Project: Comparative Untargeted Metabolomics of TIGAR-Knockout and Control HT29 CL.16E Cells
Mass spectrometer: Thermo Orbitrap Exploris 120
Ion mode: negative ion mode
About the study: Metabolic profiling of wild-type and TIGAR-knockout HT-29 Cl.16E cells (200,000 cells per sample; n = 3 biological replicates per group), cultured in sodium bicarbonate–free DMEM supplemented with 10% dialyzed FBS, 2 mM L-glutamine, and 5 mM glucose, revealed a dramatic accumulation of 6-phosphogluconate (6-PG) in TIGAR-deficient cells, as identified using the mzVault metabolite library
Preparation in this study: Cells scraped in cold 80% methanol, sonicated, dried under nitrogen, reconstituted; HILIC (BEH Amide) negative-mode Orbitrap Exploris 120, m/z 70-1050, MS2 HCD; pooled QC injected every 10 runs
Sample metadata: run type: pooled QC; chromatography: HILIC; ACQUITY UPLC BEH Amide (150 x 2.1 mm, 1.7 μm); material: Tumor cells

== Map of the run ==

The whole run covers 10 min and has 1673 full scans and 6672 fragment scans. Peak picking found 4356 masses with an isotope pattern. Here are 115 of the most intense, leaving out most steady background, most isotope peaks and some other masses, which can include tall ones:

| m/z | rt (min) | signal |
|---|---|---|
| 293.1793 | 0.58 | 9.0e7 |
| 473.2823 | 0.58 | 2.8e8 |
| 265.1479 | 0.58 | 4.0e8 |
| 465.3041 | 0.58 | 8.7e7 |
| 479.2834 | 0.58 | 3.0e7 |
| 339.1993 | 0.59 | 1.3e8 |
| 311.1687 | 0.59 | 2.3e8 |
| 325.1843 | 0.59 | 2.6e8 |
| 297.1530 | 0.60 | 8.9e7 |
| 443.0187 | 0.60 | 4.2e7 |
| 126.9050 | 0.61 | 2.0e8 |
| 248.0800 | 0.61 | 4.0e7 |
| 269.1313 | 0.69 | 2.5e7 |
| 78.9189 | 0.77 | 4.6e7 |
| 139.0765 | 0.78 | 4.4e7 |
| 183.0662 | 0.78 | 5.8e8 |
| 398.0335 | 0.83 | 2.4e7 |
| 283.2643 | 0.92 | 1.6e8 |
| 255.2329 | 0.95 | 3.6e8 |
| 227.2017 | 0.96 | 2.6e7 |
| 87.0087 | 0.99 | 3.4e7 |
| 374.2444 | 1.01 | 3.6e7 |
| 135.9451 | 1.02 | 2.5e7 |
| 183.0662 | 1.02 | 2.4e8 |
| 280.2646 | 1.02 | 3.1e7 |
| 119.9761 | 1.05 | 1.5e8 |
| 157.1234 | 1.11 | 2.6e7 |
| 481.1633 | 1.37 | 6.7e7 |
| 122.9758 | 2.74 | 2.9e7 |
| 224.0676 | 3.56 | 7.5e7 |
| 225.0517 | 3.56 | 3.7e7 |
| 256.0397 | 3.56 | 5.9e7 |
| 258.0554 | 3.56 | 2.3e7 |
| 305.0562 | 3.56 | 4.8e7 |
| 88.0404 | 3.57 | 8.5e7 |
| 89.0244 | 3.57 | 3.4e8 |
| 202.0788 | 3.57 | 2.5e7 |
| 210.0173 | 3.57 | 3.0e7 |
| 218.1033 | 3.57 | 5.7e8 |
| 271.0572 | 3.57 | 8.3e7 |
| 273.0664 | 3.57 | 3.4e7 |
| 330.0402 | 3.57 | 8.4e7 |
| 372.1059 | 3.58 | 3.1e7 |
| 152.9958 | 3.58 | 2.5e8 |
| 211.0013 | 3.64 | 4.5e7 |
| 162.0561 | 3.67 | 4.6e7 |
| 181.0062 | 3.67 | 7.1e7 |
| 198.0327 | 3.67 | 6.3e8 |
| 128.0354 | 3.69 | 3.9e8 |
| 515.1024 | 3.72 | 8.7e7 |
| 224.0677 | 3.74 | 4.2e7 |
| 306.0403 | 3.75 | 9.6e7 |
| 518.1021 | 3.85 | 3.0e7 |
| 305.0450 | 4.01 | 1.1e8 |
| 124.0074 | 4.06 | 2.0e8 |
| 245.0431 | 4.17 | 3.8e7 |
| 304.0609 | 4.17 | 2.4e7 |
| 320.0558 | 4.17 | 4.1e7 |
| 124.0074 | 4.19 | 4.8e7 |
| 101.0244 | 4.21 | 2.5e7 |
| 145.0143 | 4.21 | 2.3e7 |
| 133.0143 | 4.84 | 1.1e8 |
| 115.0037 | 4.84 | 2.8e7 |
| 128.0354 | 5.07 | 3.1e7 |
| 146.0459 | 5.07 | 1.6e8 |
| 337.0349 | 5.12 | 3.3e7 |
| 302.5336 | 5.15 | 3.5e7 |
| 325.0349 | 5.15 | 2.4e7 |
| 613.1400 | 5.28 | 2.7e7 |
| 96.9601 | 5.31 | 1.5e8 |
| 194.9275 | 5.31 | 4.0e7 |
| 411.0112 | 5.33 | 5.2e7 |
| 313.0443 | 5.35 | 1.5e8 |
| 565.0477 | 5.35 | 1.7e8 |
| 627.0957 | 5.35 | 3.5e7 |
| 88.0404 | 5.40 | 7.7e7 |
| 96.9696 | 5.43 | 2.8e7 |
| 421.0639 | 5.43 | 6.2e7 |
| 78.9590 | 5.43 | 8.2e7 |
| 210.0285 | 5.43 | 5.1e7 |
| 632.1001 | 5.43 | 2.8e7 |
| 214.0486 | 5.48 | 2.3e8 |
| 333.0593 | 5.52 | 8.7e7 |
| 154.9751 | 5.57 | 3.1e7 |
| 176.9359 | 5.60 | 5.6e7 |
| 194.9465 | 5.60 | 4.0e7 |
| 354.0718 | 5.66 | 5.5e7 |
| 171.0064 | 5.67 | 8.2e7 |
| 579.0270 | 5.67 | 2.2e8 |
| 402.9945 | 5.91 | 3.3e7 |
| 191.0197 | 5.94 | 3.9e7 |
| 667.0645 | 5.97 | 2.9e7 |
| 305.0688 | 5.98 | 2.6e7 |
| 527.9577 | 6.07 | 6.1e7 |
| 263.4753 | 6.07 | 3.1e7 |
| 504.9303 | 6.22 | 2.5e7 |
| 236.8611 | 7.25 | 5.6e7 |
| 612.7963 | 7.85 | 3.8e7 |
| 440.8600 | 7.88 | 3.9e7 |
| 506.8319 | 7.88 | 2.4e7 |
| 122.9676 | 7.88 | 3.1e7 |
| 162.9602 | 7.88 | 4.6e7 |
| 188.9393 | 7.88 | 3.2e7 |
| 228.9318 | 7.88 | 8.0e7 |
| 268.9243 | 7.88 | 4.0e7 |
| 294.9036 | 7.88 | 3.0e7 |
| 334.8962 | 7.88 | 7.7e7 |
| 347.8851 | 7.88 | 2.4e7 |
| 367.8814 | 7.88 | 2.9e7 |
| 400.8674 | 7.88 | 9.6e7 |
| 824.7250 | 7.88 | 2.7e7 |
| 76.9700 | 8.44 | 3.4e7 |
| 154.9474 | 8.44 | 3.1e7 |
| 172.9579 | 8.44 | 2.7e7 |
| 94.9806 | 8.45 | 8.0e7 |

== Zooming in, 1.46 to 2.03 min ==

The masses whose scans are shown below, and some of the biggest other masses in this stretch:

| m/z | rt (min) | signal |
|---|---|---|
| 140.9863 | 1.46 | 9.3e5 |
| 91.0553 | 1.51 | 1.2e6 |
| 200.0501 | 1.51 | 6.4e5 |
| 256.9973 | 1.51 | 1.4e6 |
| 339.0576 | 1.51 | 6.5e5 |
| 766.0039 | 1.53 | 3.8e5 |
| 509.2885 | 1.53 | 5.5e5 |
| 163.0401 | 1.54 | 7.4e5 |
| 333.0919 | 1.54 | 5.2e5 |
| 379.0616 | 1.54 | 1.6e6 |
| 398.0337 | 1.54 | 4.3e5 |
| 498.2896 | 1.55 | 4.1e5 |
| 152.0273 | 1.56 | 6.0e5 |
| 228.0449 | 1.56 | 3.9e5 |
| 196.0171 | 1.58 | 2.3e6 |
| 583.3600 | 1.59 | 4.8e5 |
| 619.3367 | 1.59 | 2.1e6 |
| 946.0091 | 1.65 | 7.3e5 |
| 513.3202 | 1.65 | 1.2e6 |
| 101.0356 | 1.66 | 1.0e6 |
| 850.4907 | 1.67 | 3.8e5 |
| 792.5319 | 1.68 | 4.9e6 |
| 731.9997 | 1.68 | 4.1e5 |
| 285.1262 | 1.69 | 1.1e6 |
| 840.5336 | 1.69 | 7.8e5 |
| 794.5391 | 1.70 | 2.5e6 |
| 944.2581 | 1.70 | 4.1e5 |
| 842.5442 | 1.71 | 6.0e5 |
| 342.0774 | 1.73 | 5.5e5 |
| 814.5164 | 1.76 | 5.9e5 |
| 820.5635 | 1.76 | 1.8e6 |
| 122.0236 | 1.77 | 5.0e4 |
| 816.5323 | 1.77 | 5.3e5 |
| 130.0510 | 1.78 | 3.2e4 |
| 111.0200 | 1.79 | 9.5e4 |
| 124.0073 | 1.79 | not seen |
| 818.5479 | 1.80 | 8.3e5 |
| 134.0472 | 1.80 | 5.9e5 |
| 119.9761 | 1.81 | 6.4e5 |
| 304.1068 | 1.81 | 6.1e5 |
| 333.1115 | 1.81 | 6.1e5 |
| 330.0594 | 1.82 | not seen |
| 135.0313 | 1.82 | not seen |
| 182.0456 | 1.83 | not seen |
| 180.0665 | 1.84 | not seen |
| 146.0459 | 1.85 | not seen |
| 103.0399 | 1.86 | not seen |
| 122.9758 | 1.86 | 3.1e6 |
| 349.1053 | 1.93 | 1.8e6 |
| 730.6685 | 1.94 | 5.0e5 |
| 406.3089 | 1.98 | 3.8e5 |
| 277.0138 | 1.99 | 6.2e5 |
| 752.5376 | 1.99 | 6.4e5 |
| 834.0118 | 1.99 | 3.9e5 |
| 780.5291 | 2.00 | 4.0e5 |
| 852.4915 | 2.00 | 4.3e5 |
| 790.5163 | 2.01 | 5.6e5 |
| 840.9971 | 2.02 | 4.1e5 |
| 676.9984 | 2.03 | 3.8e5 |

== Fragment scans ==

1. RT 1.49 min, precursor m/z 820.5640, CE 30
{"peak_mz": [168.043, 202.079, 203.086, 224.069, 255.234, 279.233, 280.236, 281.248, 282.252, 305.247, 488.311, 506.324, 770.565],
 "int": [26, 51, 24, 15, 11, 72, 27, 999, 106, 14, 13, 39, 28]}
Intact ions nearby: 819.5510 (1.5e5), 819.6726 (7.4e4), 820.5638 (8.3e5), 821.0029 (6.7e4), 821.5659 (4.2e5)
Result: Ion formula probably C44H84ClNO8P-.
Peak assignments:
  279.233 C18H31O2-
  281.248 C18H33O2-

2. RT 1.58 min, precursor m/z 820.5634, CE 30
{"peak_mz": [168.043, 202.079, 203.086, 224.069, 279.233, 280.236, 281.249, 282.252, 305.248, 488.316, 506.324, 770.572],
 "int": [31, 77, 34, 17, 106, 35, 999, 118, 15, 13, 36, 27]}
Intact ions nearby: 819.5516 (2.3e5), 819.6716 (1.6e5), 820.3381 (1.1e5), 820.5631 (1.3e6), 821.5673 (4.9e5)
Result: Ion formula probably C44H84ClNO8P-.
Peak assignments:
  279.233 C18H31O2-
  281.249 C18H33O2-

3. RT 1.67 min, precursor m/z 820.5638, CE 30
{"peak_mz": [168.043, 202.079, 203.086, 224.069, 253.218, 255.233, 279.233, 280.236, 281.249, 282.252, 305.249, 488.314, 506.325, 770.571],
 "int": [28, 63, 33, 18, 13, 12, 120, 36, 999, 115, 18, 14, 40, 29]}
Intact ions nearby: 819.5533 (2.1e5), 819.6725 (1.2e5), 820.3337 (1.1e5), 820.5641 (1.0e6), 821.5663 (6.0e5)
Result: Ion formula probably C44H84ClNO8P-.
Peak assignments:
  279.233 C18H31O2-
  281.249 C18H33O2-

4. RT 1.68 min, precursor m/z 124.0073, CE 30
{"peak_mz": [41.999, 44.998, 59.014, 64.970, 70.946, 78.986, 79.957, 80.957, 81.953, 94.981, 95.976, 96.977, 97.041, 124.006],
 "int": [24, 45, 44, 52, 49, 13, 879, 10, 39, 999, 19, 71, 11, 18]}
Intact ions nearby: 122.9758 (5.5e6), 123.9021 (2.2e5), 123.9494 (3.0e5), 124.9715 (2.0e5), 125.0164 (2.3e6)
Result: Tentatively Taurine, NCCS(=O)(=O)O (C2H7NO3S, [M-H]-). Class: Organic sulfonic acids and derivatives.
Chance of each structure for C2H7NO3S [M-H]-:
  0.55 Taurine, NCCS(=O)(=O)O
  0.45 not listed
Peak assignments:
  44.998 CHO2- (loss of CH5NOS)
  59.014 C2H3O2- (loss of H3NOS)
  64.970 HO2S- (loss of C2H5NO)
  94.981 CH3O3S- (loss of CH3N)

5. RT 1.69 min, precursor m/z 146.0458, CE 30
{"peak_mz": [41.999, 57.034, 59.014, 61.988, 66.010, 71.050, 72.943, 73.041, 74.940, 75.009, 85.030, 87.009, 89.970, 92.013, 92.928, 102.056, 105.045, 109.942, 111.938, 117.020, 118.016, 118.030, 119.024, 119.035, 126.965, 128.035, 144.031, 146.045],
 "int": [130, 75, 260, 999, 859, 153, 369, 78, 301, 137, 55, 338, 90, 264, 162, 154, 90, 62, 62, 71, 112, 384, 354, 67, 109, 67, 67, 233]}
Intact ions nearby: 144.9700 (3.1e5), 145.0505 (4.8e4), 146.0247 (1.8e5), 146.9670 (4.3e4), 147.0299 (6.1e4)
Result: The ion is C5H8NO4-.

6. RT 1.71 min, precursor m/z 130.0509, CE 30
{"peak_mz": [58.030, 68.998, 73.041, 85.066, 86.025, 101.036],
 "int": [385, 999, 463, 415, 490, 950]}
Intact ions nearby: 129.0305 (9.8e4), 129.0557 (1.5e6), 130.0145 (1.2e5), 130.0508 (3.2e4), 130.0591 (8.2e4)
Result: The ion is C5H8NO3-.
Peak assignments:
  58.030 C2H4NO- (loss of C3H4O2)
  68.998 C3HO2- (loss of C2H7NO)
  86.025 C3H4NO2- (loss of C2H4O)

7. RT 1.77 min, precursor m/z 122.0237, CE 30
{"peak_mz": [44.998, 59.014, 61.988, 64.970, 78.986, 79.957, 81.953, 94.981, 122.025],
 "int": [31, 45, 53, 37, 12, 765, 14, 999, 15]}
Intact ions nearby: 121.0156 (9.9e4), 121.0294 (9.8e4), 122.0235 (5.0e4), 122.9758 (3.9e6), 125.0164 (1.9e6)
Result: Reads as inorganic or metal-containing ion.

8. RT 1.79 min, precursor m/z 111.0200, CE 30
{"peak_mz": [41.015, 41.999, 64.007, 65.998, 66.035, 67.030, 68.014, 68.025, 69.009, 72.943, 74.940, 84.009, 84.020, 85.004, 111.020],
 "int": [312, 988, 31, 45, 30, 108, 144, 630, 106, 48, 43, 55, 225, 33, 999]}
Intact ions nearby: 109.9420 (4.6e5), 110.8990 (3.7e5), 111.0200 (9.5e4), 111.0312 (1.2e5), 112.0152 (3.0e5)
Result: Ion C4H3N2O2-, likely [M-H]- of C4H4N2O2; structure open.
Chance of each structure for C4H4N2O2 [M-H]-:
  0.19 Uracil, O=c1cc[nH]c(=O)[nH]1
  0.11 4-hydroxy-1H-pyrimidin-6-one, O=c1cc(O)nc[nH]1
  0.70 not listed
Peak assignments:
  41.999 CNO- (loss of C3H3NO)
  65.998 C3NO- (loss of CH3NO)
  67.030 C3H3N2- (loss of CO2)
  68.014 C3H2NO- (loss of HNCO)
  69.009 C2HN2O- (loss of C2H2O)
  84.009 C3H2NO2- (loss of HCN)
  111.020 precursor

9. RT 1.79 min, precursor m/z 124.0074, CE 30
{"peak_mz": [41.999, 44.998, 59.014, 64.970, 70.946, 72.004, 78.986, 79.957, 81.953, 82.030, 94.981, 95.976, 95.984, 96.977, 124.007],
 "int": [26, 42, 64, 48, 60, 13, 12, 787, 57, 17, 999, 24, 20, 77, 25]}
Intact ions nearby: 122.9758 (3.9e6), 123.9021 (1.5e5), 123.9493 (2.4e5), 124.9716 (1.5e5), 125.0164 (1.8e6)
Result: Tentatively Taurine, NCCS(=O)(=O)O (C2H7NO3S, [M-H]-). Class: Organic sulfonic acids and derivatives.
Chance of each structure for C2H7NO3S [M-H]-:
  0.55 Taurine, NCCS(=O)(=O)O
  0.45 not listed
Peak assignments:
  44.998 CHO2- (loss of CH5NOS)
  59.014 C2H3O2- (loss of H3NOS)
  64.970 HO2S- (loss of C2H5NO)
  94.981 CH3O3S- (loss of CH3N)
  124.007 precursor

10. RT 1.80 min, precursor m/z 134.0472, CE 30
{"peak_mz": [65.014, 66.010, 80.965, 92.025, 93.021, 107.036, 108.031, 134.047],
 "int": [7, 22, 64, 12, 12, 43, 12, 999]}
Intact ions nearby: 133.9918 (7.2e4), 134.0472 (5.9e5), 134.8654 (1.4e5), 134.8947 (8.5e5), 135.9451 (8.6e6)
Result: Ion C5H4N5-, likely [M-H]- of C5H5N5; structure open.
Peak assignments:
  65.014 C3HN2- (loss of C2H3N3)
  92.025 C4H2N3- (loss of CH2N2)
  107.036 C4H3N4- (loss of HCN)
  134.047 precursor

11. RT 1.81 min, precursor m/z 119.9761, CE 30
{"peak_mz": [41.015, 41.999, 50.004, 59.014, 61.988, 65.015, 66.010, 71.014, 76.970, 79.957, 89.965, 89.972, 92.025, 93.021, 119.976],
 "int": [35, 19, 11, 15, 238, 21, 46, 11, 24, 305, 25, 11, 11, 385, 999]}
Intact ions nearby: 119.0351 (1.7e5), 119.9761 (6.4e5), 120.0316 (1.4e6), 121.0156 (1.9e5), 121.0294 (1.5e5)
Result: The ion is C2H2NO3S-. The spectrum may be mixed.
Peak assignments:
  41.999 CNO- (loss of CH2O2S)
  76.970 CHO2S- (loss of HNCO)
  89.965 CNO2S- (loss of CH2O)
  119.976 precursor

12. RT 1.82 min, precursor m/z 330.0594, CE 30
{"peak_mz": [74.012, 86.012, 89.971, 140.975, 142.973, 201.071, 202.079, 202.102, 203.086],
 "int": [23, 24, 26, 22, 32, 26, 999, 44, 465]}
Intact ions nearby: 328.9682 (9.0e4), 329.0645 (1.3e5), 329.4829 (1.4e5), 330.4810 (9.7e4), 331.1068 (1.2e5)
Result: Reads as inorganic or metal-containing ion. This scan alone may not settle the call.

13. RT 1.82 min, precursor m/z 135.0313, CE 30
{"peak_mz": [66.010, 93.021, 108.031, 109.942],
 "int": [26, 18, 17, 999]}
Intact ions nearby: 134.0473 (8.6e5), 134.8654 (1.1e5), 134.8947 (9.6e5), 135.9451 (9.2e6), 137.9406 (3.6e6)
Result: Ion formula probably C5H3N4O-. Much of the strong signal is not assigned to this ion.

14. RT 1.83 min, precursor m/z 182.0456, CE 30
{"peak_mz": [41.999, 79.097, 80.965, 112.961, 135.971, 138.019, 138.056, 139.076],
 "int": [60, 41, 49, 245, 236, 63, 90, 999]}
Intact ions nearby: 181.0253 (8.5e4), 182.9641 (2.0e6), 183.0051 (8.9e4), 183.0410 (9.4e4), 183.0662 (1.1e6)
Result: Ion formula probably C8H8NO4-. Much of the strong signal is not assigned to this ion.

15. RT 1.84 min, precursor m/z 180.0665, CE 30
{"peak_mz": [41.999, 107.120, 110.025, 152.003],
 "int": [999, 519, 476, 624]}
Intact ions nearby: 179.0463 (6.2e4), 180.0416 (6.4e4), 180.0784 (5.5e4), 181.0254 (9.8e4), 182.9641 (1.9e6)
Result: Ion C9H10NO3-, likely [M-H]- of C9H11NO3; structure open.
Chance of each structure for C9H11NO3 [M-H]-:
  0.10 Adrenalone, CNCC(=O)c1ccc(O)c(O)c1
  0.90 not listed
Peak assignments:
  41.999 CNO-
  110.025 C5H4NO2- (loss of C4H6O)

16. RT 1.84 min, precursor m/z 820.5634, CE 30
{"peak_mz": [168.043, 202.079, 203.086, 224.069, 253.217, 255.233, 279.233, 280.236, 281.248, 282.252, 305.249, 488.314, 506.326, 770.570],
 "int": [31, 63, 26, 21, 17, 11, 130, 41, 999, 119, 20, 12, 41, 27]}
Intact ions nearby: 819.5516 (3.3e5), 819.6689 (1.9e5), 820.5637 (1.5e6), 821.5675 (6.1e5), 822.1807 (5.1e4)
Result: Ion formula probably C44H84ClNO8P-.
Peak assignments:
  279.233 C18H31O2-
  281.248 C18H33O2-

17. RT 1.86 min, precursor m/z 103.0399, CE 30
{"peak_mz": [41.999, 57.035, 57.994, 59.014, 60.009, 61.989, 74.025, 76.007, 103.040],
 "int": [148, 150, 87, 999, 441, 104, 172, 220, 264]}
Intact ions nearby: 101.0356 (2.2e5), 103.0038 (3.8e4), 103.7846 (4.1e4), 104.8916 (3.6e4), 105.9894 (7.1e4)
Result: The ion is C4H7O3-.
Peak assignments:
  57.035 C3H5O- (loss of CH2O2)
  59.014 C2H3O2- (loss of C2H4O)
  103.040 precursor

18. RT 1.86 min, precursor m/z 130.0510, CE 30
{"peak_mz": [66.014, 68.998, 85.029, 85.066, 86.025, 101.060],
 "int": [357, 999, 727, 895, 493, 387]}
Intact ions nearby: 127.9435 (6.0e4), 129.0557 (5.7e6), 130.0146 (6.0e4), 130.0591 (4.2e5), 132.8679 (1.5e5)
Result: The ion is C5H8NO3-.
Peak assignments:
  68.998 C3HO2- (loss of C2H7NO)
  85.029 C4H5O2- (loss of CH3NO)
  86.025 C3H4NO2- (loss of C2H4O)

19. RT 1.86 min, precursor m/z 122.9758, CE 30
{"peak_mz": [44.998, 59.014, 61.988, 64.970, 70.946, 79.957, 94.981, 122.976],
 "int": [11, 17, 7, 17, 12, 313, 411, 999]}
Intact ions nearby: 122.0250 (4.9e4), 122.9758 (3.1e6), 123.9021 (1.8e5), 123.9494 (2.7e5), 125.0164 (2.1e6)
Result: Ion C2H3O4S-, likely [M-H]- of C2H4O4S; structure open. Class: Organic sulfonic acids and derivatives.
Chance of each structure for C2H4O4S [M-H]-:
  0.48 Sulfoacetaldehyde, O=CCS(=O)(=O)O
  0.04 oxirane-2-sulfonic acid, O=S(=O)(O)C1CO1
  0.48 not listed
Peak assignments:
  59.014 C2H3O2- (loss of O2S)
  64.970 HO2S- (loss of C2H2O2)
  94.981 CH3O3S- (loss of CO)
  122.976 precursor

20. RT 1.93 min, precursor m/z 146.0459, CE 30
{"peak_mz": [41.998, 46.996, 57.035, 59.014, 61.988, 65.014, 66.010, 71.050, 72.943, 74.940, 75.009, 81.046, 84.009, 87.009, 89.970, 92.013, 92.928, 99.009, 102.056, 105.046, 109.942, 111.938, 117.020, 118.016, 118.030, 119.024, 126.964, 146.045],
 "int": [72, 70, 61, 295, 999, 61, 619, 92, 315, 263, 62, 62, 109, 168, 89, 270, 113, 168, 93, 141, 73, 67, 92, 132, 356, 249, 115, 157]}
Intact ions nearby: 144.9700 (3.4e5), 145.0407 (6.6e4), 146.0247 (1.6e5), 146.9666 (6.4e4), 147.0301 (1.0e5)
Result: The ion is C5H8NO4-.

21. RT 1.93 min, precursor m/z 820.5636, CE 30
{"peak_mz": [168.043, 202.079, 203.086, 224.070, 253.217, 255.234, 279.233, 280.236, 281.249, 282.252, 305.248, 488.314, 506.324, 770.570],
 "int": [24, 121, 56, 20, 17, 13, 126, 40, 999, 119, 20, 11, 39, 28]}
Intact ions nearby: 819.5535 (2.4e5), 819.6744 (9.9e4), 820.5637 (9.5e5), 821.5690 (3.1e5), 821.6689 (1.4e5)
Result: Ion formula probably C44H84ClNO8P-.
Peak assignments:
  279.233 C18H31O2-
  281.249 C18H33O2-

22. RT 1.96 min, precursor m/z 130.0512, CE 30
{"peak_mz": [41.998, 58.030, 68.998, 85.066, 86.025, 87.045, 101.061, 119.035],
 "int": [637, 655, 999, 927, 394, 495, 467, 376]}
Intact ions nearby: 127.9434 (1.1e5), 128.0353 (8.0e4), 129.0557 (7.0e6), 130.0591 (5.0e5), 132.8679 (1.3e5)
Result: The ion is C5H8NO3-.
Peak assignments:
  41.998 CNO- (loss of C4H8O2)
  58.030 C2H4NO- (loss of C3H4O2)
  68.998 C3HO2- (loss of C2H7NO)
  86.025 C3H4NO2- (loss of C2H4O)
  87.045 C4H7O2- (loss of HNCO)

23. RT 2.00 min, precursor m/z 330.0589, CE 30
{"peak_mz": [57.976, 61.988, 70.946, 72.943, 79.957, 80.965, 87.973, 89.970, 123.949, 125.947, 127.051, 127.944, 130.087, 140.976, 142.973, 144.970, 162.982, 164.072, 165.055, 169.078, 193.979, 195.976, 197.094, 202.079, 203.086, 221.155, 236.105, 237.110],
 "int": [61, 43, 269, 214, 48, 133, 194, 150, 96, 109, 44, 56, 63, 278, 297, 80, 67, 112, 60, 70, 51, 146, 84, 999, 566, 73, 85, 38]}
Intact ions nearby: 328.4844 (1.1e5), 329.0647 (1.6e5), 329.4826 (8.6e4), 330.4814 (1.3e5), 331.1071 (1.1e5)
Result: Reads as inorganic or metal-containing ion.

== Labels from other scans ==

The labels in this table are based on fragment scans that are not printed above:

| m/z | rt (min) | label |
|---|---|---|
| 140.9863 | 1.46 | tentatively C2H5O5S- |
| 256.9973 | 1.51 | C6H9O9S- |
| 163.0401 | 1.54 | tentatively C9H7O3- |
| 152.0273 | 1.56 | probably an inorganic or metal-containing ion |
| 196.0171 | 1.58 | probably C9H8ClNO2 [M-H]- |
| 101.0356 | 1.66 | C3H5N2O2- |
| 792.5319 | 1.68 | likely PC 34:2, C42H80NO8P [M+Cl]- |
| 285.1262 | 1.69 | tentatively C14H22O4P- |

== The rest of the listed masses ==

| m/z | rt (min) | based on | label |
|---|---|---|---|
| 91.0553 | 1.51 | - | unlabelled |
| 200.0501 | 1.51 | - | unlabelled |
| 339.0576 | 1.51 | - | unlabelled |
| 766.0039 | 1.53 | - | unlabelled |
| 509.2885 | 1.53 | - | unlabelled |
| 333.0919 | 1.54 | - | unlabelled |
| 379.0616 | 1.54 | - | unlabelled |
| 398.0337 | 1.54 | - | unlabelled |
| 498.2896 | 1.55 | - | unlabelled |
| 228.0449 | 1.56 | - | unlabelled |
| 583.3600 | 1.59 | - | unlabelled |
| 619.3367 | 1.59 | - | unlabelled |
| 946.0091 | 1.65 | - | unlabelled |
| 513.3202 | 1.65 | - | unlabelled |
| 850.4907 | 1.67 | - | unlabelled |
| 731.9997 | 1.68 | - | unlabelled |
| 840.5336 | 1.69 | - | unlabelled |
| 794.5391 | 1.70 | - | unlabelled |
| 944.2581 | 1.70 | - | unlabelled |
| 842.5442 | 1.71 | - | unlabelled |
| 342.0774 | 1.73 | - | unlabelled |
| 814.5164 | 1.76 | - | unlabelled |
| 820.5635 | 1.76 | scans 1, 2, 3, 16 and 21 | tentatively C44H84ClNO8P- |
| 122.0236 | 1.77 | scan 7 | probably an inorganic or metal-containing ion |
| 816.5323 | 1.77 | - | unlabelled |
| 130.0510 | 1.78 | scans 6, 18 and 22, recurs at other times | C5H8NO3- (perhaps background, or a peak's tail) |
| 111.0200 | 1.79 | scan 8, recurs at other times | probably C4H4N2O2 [M-H]- (perhaps background, or a peak's tail) |
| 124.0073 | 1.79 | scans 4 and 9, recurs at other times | tentatively Taurine, C2H7NO3S [M-H]- (not in the survey scan, so doubtful) (perhaps background, or a peak's tail) |
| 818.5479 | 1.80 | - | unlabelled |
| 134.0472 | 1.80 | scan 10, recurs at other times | probably C5H5N5 [M-H]- (perhaps background, or a peak's tail) |
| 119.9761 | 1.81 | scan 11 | C2H2NO3S- (the spectrum may be mixed) |
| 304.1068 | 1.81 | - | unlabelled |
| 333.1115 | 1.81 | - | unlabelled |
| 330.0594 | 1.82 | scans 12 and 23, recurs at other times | probably an inorganic or metal-containing ion (not in the survey scan, so doubtful) (perhaps background, or a peak's tail) |
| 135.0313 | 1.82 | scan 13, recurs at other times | tentatively C5H3N4O- (the spectrum may be mixed) (not in the survey scan, so doubtful) (perhaps background, or a peak's tail) |
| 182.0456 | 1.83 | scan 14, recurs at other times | tentatively C8H8NO4- (the spectrum may be mixed) (not in the survey scan, so doubtful) (perhaps background, or a peak's tail) |
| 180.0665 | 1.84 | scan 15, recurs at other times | probably C9H11NO3 [M-H]- (not in the survey scan, so doubtful) (perhaps background, or a peak's tail) |
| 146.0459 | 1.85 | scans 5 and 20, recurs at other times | probably C5H8NO4- (not in the survey scan, so doubtful) (perhaps background, or a peak's tail) |
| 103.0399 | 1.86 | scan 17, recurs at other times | C4H7O3- (not in the survey scan, so doubtful) (perhaps background, or a peak's tail) |
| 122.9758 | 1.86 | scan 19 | probably C2H4O4S [M-H]- |
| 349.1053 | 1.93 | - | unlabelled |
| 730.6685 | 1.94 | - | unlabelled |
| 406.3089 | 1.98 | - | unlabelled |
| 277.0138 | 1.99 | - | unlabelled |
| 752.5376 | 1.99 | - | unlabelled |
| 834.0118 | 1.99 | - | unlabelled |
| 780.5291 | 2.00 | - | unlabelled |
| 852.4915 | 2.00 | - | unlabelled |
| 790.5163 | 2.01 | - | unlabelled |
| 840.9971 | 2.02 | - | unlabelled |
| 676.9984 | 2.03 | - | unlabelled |